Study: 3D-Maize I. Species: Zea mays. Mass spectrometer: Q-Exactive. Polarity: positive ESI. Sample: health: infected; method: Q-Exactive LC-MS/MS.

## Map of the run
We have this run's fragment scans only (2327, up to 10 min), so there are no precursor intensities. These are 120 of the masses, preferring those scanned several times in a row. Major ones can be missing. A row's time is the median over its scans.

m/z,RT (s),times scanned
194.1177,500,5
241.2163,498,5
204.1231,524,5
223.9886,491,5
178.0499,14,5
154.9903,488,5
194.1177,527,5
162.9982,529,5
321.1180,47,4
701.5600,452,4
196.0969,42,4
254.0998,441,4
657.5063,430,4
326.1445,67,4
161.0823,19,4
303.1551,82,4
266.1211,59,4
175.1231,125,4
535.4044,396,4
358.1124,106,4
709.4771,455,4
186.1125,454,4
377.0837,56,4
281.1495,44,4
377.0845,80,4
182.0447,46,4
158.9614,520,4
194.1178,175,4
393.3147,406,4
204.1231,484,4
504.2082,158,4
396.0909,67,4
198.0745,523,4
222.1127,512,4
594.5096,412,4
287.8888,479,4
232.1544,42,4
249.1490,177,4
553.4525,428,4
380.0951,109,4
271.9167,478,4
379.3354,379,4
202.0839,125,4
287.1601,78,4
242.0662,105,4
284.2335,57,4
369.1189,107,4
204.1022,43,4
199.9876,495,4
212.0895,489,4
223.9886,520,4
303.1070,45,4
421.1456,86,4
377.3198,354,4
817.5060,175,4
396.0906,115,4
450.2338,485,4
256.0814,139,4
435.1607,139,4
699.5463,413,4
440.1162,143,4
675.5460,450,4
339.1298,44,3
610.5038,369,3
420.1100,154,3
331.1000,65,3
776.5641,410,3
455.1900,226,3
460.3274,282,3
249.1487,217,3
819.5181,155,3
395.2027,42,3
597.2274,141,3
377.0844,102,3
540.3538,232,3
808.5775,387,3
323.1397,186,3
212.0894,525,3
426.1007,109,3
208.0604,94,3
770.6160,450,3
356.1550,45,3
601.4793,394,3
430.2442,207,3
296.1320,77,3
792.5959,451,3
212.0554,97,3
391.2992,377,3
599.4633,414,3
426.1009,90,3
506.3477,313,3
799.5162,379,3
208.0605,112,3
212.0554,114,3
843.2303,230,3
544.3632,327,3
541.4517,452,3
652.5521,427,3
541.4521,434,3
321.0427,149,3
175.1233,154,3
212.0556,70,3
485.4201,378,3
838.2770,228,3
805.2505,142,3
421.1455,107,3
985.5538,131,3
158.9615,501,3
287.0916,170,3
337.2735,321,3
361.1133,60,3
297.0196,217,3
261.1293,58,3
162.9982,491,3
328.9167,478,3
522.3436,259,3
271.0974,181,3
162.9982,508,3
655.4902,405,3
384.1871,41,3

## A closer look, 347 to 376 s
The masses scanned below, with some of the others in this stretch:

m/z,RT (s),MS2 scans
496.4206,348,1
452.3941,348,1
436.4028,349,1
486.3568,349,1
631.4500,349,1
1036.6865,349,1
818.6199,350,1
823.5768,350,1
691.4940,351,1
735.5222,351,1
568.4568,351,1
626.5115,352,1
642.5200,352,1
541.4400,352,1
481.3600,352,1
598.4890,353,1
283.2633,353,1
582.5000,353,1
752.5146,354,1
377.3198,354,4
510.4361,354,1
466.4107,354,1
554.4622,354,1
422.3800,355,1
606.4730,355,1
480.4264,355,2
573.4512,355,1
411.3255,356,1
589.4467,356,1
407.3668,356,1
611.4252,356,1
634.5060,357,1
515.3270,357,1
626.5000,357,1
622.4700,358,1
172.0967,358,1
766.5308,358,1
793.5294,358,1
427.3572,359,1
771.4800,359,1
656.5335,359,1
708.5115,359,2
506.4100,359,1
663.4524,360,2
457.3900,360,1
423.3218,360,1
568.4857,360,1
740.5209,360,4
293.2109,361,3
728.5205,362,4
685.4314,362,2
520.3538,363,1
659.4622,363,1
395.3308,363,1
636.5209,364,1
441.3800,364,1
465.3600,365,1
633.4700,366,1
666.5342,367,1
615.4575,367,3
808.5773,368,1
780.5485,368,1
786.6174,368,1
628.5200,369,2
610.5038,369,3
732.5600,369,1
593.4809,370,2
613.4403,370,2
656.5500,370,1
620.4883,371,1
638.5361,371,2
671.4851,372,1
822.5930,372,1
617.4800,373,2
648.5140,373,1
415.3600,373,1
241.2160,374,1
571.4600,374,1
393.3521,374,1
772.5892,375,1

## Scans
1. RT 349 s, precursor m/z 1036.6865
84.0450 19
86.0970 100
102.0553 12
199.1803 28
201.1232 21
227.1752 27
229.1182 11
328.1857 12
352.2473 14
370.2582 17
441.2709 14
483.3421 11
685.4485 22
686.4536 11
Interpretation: Likely formula C53H93N7O13 ([M+H]+, ion C53H94N7O13+). (p = 0.99). Class: Peptidomimetics.
Peak assignments:
  84.0450 C4H6NO+
  86.0970 C5H12N+
  102.0553 C4H8NO2+
  199.1803 C11H23N2O+
  201.1232 C9H17N2O3+
  227.1752 C12H23N2O2+
  229.1182 C10H17N2O4+
  352.2473 C16H30N7O2+

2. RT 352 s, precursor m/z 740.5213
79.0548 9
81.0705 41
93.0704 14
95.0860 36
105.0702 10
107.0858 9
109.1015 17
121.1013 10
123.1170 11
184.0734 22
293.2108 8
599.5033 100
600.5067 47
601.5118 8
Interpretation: The ion is C41H75NO8P+. (p = 1.00).
Peak assignments:
  79.0548 C6H7+
  81.0705 C6H9+
  93.0704 C7H9+
  95.0860 C7H11+
  105.0702 C8H9+
  107.0858 C8H11+
  109.1015 C8H13+
  121.1013 C9H13+
  123.1170 C9H15+
  184.0734 C5H15NO4P+
  293.2108 C18H29O3+
  599.5033 C39H67O4+

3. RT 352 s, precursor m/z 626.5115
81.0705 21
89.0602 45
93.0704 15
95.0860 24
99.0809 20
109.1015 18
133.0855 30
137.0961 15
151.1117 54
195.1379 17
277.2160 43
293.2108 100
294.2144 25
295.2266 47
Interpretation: Fragments with one fitting formula: 109.1015 C8H13+, 99.0809 C6H11O+, 95.0860 C7H11+, 93.0704 C7H9+, 89.0602 C4H9O2+, 81.0705 C6H9+. Formula candidates: C33H73NO7P+, score 0.09.

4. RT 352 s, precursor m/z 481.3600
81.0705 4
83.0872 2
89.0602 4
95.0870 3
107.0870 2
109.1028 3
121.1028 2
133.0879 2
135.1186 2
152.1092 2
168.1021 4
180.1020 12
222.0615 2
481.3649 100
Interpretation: Fragments with one fitting formula: 89.0602 C4H9O2+, 81.0705 C6H9+.

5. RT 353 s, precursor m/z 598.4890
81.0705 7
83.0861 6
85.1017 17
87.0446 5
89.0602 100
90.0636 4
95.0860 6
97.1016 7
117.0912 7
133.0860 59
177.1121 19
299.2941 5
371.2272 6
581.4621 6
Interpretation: [M+NH4]+ of C31H64O9; a weak lead is CCCCCCCCCCCCCCCOCCOCCOCCOCCOCCOCCOCCOCCO or something close to it. (p = 0.67). Class: Organooxygen compounds.
Peak assignments:
  81.0705 C6H9+
  83.0861 C6H11+
  85.1017 C6H13+
  87.0446 C4H7O2+
  95.0860 C7H11+
  97.1016 C7H13+
  117.0912 C6H13O2+
  299.2941 C19H39O2+
  371.2272 C16H35O9+
  581.4621 C31H65O9+ loss of NH3

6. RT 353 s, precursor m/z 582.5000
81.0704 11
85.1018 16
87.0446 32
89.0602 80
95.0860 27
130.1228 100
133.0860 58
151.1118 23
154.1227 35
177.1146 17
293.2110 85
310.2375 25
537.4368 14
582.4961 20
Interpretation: Fragments with one fitting formula: 133.0860 C6H13O3+, 130.1228 C7H16NO+, 95.0860 C7H11+, 89.0602 C4H9O2+, 87.0446 C4H7O2+, 85.1018 C6H13+, 81.0704 C6H9+.

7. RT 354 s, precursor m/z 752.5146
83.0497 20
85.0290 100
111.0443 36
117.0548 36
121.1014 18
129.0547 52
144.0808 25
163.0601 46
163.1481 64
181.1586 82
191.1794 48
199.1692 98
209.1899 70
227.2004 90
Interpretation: Formula candidates: C38H74NO13+, score 0.56. If C38H74NO13+: fragments: 227.2004 C14H27O2+, 209.1899 C14H25O+, 199.1692 C12H23O2+, 191.1794 C14H23+, 181.1586 C12H21O+, 163.1481 C12H19+, 163.0601 C6H11O5+, 144.0808 C10H10N+, 129.0547 C6H9O3+, 121.1014 C9H13+, 117.0548 C5H9O3+, 111.0443 C6H7O2+, 85.0290 C4H5O2+, 83.0497 C5H7O+.

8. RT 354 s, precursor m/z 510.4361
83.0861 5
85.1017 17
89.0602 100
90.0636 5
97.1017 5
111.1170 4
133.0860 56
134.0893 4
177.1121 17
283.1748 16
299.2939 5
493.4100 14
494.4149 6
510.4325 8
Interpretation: [M+NH4]+ of C27H56O7; a weak lead is CCCCCCCCCCCCCCCOCCOCCOCCOCCOCCOCCO or something close to it. (p = 0.51).
Peak assignments:
  83.0861 C6H11+
  85.1017 C6H13+
  97.1017 C7H13+
  283.1748 C12H27O7+
  493.4100 C27H57O7+ loss of NH3
  510.4325 C27H60NO7+ precursor

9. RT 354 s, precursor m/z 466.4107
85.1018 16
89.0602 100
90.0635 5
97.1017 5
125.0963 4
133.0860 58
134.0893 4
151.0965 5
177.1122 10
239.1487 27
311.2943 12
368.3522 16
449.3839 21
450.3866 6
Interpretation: [M+NH4]+ of C25H52O6; a weak lead is CCCCCCCCCCCCCCCOCCOCCOCCOCCOCCO or something close to it. (p = 0.53). Class: Organooxygen compounds.
Peak assignments:
  85.1018 C6H13+
  97.1017 C7H13+
  151.0965 C6H15O4+
  239.1487 C10H23O6+
  368.3522 C23H46NO2+
  449.3839 C25H53O6+ loss of NH3

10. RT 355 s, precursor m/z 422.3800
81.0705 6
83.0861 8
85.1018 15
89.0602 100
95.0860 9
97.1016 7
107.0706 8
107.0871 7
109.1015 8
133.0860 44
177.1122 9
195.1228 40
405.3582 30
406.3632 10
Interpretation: Fragments with one fitting formula: 133.0860 C6H13O3+, 109.1015 C8H13+, 107.0706 C4H11O3+, 97.1016 C7H13+, 95.0860 C7H11+, 89.0602 C4H9O2+, 85.1018 C6H13+, 83.0861 C6H11+, 81.0705 C6H9+.

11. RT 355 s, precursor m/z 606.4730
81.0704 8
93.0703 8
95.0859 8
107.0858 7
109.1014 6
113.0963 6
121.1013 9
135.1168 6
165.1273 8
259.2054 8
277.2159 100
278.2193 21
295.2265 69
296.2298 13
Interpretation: Ion formula probably C36H64NO6+. (p = 0.78).
Peak assignments:
  81.0704 C6H9+
  93.0703 C7H9+
  95.0859 C7H11+
  107.0858 C8H11+
  109.1014 C8H13+
  113.0963 C7H13O+
  121.1013 C9H13+
  135.1168 C10H15+
  165.1273 C11H17O+
  259.2054 C18H27O+
  277.2159 C18H29O2+
  295.2265 C18H31O3+

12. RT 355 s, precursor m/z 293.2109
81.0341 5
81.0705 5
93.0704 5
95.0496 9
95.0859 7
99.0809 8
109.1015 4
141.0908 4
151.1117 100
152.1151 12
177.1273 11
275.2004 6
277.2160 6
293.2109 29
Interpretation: The ion is C18H29O3+. (p = 1.00).
Peak assignments:
  81.0341 C5H5O+
  81.0705 C6H9+
  93.0704 C7H9+
  95.0496 C6H7O+
  95.0859 C7H11+
  99.0809 C6H11O+
  151.1117 C10H15O+
  177.1273 C12H17O+
  275.2004 C18H27O2+ loss of H2O
  293.2109 C18H29O3+ precursor

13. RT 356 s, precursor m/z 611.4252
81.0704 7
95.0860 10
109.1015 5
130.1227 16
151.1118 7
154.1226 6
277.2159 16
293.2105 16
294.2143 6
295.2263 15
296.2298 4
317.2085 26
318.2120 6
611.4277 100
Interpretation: Ion formula probably C36H60NaO6+. This ion alone may not settle the call. (p = 0.84).
Peak assignments:
  81.0704 C6H9+
  95.0860 C7H11+
  109.1015 C8H13+
  151.1118 C10H15O+
  277.2159 C18H29O2+
  293.2105 C16H30NaO3+
  317.2085 C18H30NaO3+
  611.4277 C36H60NaO6+ precursor

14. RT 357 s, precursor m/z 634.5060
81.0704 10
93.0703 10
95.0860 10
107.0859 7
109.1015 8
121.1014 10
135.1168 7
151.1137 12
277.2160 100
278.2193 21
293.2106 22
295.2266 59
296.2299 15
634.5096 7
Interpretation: Fragments with one fitting formula: 135.1168 C10H15+, 121.1014 C9H13+, 109.1015 C8H13+, 107.0859 C8H11+, 95.0860 C7H11+, 93.0703 C7H9+, 81.0704 C6H9+.

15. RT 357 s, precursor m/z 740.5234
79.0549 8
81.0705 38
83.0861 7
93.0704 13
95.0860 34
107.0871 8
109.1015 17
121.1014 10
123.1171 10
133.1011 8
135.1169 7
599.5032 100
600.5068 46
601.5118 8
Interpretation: Fragments are those of a phosphatidylethanolamine. Mass fits PE 36:4, C41H74NO8P, as [M+H]+. Sum composition; the individual chains are not resolved.
Peak assignments:
  79.0549 C6H7+
  81.0705 C6H9+
  83.0861 C6H11+
  93.0704 C7H9+
  95.0860 C7H11+
  109.1015 C8H13+
  121.1014 C9H13+
  123.1171 C9H15+
  133.1011 C10H13+
  135.1169 C10H15+
  599.5032 C39H67O4+

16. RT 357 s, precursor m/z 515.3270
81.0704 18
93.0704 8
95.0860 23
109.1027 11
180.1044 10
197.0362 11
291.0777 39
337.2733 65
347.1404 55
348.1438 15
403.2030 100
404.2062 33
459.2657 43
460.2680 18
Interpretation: Likely formula C31H47O4P ([M+H]+, ion C31H48O4P+). (p = 0.83).
Candidates for C31H47O4P [M+H]+, with the chance of each:
  CC(=O)CP(=O)(Oc1ccc(C(C)(C)C)cc1C(C)(C)C)Oc1ccc(C(C)(C)C)cc1C(C)(C)C (in silico) 0.06
  CC(C)(C)c1cc2c(c(C(C)(C)C)c1)OP(=O)(O)Oc1c(cc(C(C)(C)C)cc1C(C)(C)C)CCC2 0.06
  other 0.88
Peak assignments:
  81.0704 C6H9+
  93.0704 C7H9+
  95.0860 C7H11+
  197.0362 C9H10O3P+
  291.0777 C15H16O4P+
  347.1404 C19H24O4P+
  403.2030 C23H32O4P+
  459.2657 C27H40O4P+ loss of C4H8

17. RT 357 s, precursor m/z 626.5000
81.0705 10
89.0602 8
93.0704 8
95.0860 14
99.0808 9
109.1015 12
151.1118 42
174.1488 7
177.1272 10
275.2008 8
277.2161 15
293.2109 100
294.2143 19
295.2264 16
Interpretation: Ion formula probably C36H68NO7+. This ion alone may not settle the call. (p = 0.57).
Peak assignments:
  81.0705 C6H9+
  93.0704 C7H9+
  95.0860 C7H11+
  99.0808 C6H11O+
  109.1015 C8H13+
  151.1118 C10H15O+
  174.1488 C9H20NO2+
  177.1272 C12H17O+
  275.2008 C18H27O2+
  277.2161 C18H29O2+
  293.2109 C18H29O3+
  295.2264 C18H31O3+

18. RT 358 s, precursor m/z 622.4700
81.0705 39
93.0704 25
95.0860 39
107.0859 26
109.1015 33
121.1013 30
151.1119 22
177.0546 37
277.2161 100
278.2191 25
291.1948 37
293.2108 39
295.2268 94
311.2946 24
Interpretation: Likely formula C36H60O7 ([M+NH4]+, ion C36H64NO7+). (p = 0.76).
Peak assignments:
  81.0705 C6H9+
  93.0704 C7H9+
  95.0860 C7H11+
  107.0859 C8H11+
  109.1015 C8H13+
  121.1013 C9H13+
  151.1119 C10H15O+
  177.0546 C10H9O3+
  277.2161 C18H29O2+
  293.2108 C18H29O3+
  295.2268 C18H31O3+
  311.2946 C20H39O2+

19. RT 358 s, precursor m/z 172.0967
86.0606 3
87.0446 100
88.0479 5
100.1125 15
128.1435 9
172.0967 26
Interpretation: The ion is C8H14NO3+. (p = 0.99).
Peak assignments:
  87.0446 C4H7O2+ loss of C4H7NO
  100.1125 C6H14N+ loss of C2O3
  172.0967 C8H14NO3+ precursor

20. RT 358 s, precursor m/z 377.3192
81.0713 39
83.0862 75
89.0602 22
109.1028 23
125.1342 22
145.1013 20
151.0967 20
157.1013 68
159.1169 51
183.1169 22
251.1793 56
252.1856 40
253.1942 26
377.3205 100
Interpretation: The ion is C28H41+.

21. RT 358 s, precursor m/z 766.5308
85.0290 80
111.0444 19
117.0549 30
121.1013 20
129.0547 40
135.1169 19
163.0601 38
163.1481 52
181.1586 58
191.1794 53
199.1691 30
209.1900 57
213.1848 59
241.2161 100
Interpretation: Fragments with one fitting formula: 163.1481 C12H19+, 135.1169 C10H15+, 129.0547 C6H9O3+, 121.1013 C9H13+, 117.0549 C5H9O3+, 111.0444 C6H7O2+, 85.0290 C4H5O2+.

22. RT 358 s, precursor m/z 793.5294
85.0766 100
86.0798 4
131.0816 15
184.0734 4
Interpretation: Fragments with one fitting formula: 131.0816 C5H11N2O2+, 85.0766 C4H9N2+.

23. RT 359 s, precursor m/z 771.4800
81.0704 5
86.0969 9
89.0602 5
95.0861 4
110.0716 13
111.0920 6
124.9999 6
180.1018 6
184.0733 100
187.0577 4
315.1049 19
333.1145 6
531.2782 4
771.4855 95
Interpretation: Fragments with one fitting formula: 111.0920 C6H11N2+, 110.0716 C5H8N3+, 86.0969 C5H12N+.

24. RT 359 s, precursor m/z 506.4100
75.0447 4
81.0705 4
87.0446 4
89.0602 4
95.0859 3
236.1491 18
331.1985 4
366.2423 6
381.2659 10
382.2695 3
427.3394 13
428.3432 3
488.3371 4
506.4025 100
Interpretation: Fragments with one fitting formula: 95.0859 C7H11+, 89.0602 C4H9O2+, 87.0446 C4H7O2+, 81.0705 C6H9+, 75.0447 C3H7O2+.

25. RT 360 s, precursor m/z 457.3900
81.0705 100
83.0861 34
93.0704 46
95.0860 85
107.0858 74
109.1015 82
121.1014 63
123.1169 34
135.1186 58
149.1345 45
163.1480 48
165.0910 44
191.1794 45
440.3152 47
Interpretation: Fragments with one fitting formula: 163.1480 C12H19+, 123.1169 C9H15+, 121.1014 C9H13+, 109.1015 C8H13+, 107.0858 C8H11+, 95.0860 C7H11+, 93.0704 C7H9+, 83.0861 C6H11+, 81.0705 C6H9+. Formula candidates: C27H53O5+, score 0.28.

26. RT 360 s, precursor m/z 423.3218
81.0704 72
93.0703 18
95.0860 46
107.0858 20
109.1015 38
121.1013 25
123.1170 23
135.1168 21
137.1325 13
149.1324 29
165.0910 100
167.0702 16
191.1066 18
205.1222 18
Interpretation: Fragments with one fitting formula: 149.1324 C11H17+, 137.1325 C10H17+, 135.1168 C10H15+, 123.1170 C9H15+, 121.1013 C9H13+, 109.1015 C8H13+, 107.0858 C8H11+, 95.0860 C7H11+, 93.0703 C7H9+, 81.0704 C6H9+.

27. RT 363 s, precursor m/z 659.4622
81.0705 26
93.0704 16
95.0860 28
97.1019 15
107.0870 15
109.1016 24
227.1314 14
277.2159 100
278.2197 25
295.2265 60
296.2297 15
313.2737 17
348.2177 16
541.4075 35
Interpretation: Fragments with one fitting formula: 109.1016 C8H13+, 97.1019 C7H13+, 95.0860 C7H11+, 93.0704 C7H9+, 81.0705 C6H9+.

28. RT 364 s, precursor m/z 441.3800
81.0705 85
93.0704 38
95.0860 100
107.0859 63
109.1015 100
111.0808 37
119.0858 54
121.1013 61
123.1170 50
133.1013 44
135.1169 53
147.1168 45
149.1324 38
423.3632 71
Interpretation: Fragments with one fitting formula: 149.1324 C11H17+, 147.1168 C11H15+, 135.1169 C10H15+, 133.1013 C10H13+, 123.1170 C9H15+, 121.1013 C9H13+, 119.0858 C9H11+, 111.0808 C7H11O+, 109.1015 C8H13+, 107.0859 C8H11+, 95.0860 C7H11+, 93.0704 C7H9+, 81.0705 C6H9+. Formula candidates: C24H49N4O3+, score 0.38.

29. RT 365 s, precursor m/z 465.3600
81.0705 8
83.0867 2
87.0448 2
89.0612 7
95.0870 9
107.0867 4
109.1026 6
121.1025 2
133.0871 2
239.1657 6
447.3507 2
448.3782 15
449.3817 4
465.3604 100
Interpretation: Losses from the precursor: H2O to 447.3507. Fragments with one fitting formula: 87.0448 C4H7O2+, 81.0705 C6H9+.

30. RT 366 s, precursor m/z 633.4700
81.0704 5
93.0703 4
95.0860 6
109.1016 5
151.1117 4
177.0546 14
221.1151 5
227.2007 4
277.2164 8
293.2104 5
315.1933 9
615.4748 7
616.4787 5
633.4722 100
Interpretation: Ion formula probably C36H66NaO7+. This ion alone may not settle the call. (p = 0.83).
Peak assignments:
  81.0704 C6H9+
  93.0703 C7H9+
  95.0860 C7H11+
  109.1016 C8H13+
  151.1117 C10H15O+
  177.0546 C10H9O3+
  221.1151 C11H18NaO3+
  227.2007 C14H27O2+
  277.2164 C18H29O2+
  293.2104 C16H30NaO3+
  315.1933 C18H28NaO3+
  633.4722 C36H66NaO7+ precursor

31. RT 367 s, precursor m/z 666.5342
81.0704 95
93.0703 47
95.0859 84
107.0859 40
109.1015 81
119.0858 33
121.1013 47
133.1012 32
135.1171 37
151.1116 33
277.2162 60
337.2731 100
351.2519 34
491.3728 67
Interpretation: Ion formula probably C39H72NO7+. (p = 0.56).
Peak assignments:
  81.0704 C6H9+
  93.0703 C7H9+
  95.0859 C7H11+
  107.0859 C8H11+
  109.1015 C8H13+
  119.0858 C9H11+
  121.1013 C9H13+
  133.1012 C10H13+
  135.1171 C10H15+
  151.1116 C10H15O+
  277.2162 C18H29O2+
  337.2731 C21H37O3+
  491.3728 C30H51O5+

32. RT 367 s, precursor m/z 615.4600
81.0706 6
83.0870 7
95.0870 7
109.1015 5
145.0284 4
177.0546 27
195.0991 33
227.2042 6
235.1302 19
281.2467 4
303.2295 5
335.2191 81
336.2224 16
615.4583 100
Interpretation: Likely formula C36H64O6 ([M+Na]+, ion C36H64NaO6+). (p = 0.90).
Peak assignments:
  81.0706 C6H9+
  109.1015 C8H13+
  145.0284 C9H5O2+
  177.0546 C10H9O3+
  195.0991 C9H16NaO3+
  235.1302 C12H20NaO3+
  281.2467 C16H34NaO2+
  303.2295 C18H32NaO2+
  335.2191 C18H32NaO4+
  615.4583 C36H64NaO6+ precursor

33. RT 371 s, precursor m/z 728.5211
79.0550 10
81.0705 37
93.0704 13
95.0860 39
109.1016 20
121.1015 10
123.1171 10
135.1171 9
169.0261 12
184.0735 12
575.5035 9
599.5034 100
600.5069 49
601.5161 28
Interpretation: [M+NH4]+ of C40H71O8P; probably CCCCCC=CCC=CCCCCCCCC(=O)OCC(COP(=O)(O)OC)OC(=O)CCCCCCCC=CCC=CCCCCC or a near isomer. (p = 0.72).
Peak assignments:
  79.0550 C6H7+
  81.0705 C6H9+
  93.0704 C7H9+
  95.0860 C7H11+
  109.1016 C8H13+
  121.1015 C9H13+
  123.1171 C9H15+
  135.1171 C10H15+
  169.0261 C4H10O5P+
  184.0735 C5H15NO4P+
  575.5035 C37H67O4+
  599.5034 C39H67O4+

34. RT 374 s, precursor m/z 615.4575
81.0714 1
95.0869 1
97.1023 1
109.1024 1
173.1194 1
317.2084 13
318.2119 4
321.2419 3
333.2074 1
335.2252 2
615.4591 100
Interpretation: Ion formula probably C36H64NaO6+. (p = 0.51).
Peak assignments:
  97.1023 C7H13+
  109.1024 C8H13+
  317.2084 C18H30NaO3+
  333.2074 C20H29O4+
  615.4591 C36H64NaO6+ precursor

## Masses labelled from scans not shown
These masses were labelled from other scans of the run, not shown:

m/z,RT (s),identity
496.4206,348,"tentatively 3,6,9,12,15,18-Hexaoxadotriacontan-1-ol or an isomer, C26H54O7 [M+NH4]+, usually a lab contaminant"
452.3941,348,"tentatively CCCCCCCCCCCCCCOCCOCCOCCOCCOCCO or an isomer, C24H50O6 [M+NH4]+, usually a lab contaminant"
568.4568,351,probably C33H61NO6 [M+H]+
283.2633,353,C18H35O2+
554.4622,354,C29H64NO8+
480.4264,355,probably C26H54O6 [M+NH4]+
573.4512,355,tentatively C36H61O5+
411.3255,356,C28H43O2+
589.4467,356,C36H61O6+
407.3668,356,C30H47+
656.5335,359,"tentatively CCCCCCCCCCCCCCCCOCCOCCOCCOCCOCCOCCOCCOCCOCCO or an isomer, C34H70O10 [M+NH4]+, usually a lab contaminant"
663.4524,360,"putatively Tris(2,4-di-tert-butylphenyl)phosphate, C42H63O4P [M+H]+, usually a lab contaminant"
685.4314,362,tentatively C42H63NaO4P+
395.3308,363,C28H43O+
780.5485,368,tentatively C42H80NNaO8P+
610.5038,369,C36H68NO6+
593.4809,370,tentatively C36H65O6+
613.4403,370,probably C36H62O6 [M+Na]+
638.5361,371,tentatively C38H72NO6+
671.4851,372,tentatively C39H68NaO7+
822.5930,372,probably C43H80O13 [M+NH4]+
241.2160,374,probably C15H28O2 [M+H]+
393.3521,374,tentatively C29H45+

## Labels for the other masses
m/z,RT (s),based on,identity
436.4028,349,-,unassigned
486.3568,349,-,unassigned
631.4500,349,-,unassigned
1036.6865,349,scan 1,probably C53H93N7O13 [M+H]+
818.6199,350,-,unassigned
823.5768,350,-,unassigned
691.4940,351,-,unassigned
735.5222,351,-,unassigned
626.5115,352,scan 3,unassigned
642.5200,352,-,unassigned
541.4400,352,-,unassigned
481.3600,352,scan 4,unassigned
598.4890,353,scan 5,"tentatively CCCCCCCCCCCCCCCOCCOCCOCCOCCOCCOCCOCCOCCO or an isomer, C31H64O9 [M+NH4]+, usually a lab contaminant"
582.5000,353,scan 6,unassigned
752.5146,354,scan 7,unassigned
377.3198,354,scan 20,probably C28H41+
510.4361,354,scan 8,"tentatively CCCCCCCCCCCCCCCOCCOCCOCCOCCOCCOCCO or an isomer, C27H56O7 [M+NH4]+, usually a lab contaminant"
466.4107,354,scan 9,"tentatively CCCCCCCCCCCCCCCOCCOCCOCCOCCOCCO or an isomer, C25H52O6 [M+NH4]+, usually a lab contaminant"
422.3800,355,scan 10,unassigned
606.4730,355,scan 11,tentatively C36H64NO6+
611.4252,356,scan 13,tentatively C36H60NaO6+
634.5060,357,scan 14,unassigned
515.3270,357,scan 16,probably C31H47O4P [M+H]+
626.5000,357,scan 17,tentatively C36H68NO7+
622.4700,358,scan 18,probably C36H60O7 [M+NH4]+
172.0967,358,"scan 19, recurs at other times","C8H14NO3+ (perhaps background, or a peak's tail)"
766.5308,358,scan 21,unassigned
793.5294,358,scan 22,unassigned
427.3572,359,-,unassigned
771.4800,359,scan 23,unassigned
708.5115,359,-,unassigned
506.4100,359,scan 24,unassigned
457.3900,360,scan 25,unassigned
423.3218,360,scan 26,unassigned
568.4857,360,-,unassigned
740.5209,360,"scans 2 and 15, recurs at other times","PE 36:4, C41H74NO8P [M+H]+ (perhaps background, or a peak's tail)"
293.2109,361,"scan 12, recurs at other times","C18H29O3+ (perhaps background, or a peak's tail)"
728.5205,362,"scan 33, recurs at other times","likely CCCCCC=CCC=CCCCCCCCC(=O)OCC(COP(=O)(O)OC)OC(=O)CCCCCCCC=CCC=CCCCCC or an isomer, C40H71O8P [M+NH4]+ (perhaps background, or a peak's tail)"
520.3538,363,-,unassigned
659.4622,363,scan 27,unassigned
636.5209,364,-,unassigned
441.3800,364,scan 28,unassigned
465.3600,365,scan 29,unassigned
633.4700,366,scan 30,tentatively C36H66NaO7+
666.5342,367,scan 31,tentatively C39H72NO7+
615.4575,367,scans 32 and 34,probably C36H64O6 [M+Na]+
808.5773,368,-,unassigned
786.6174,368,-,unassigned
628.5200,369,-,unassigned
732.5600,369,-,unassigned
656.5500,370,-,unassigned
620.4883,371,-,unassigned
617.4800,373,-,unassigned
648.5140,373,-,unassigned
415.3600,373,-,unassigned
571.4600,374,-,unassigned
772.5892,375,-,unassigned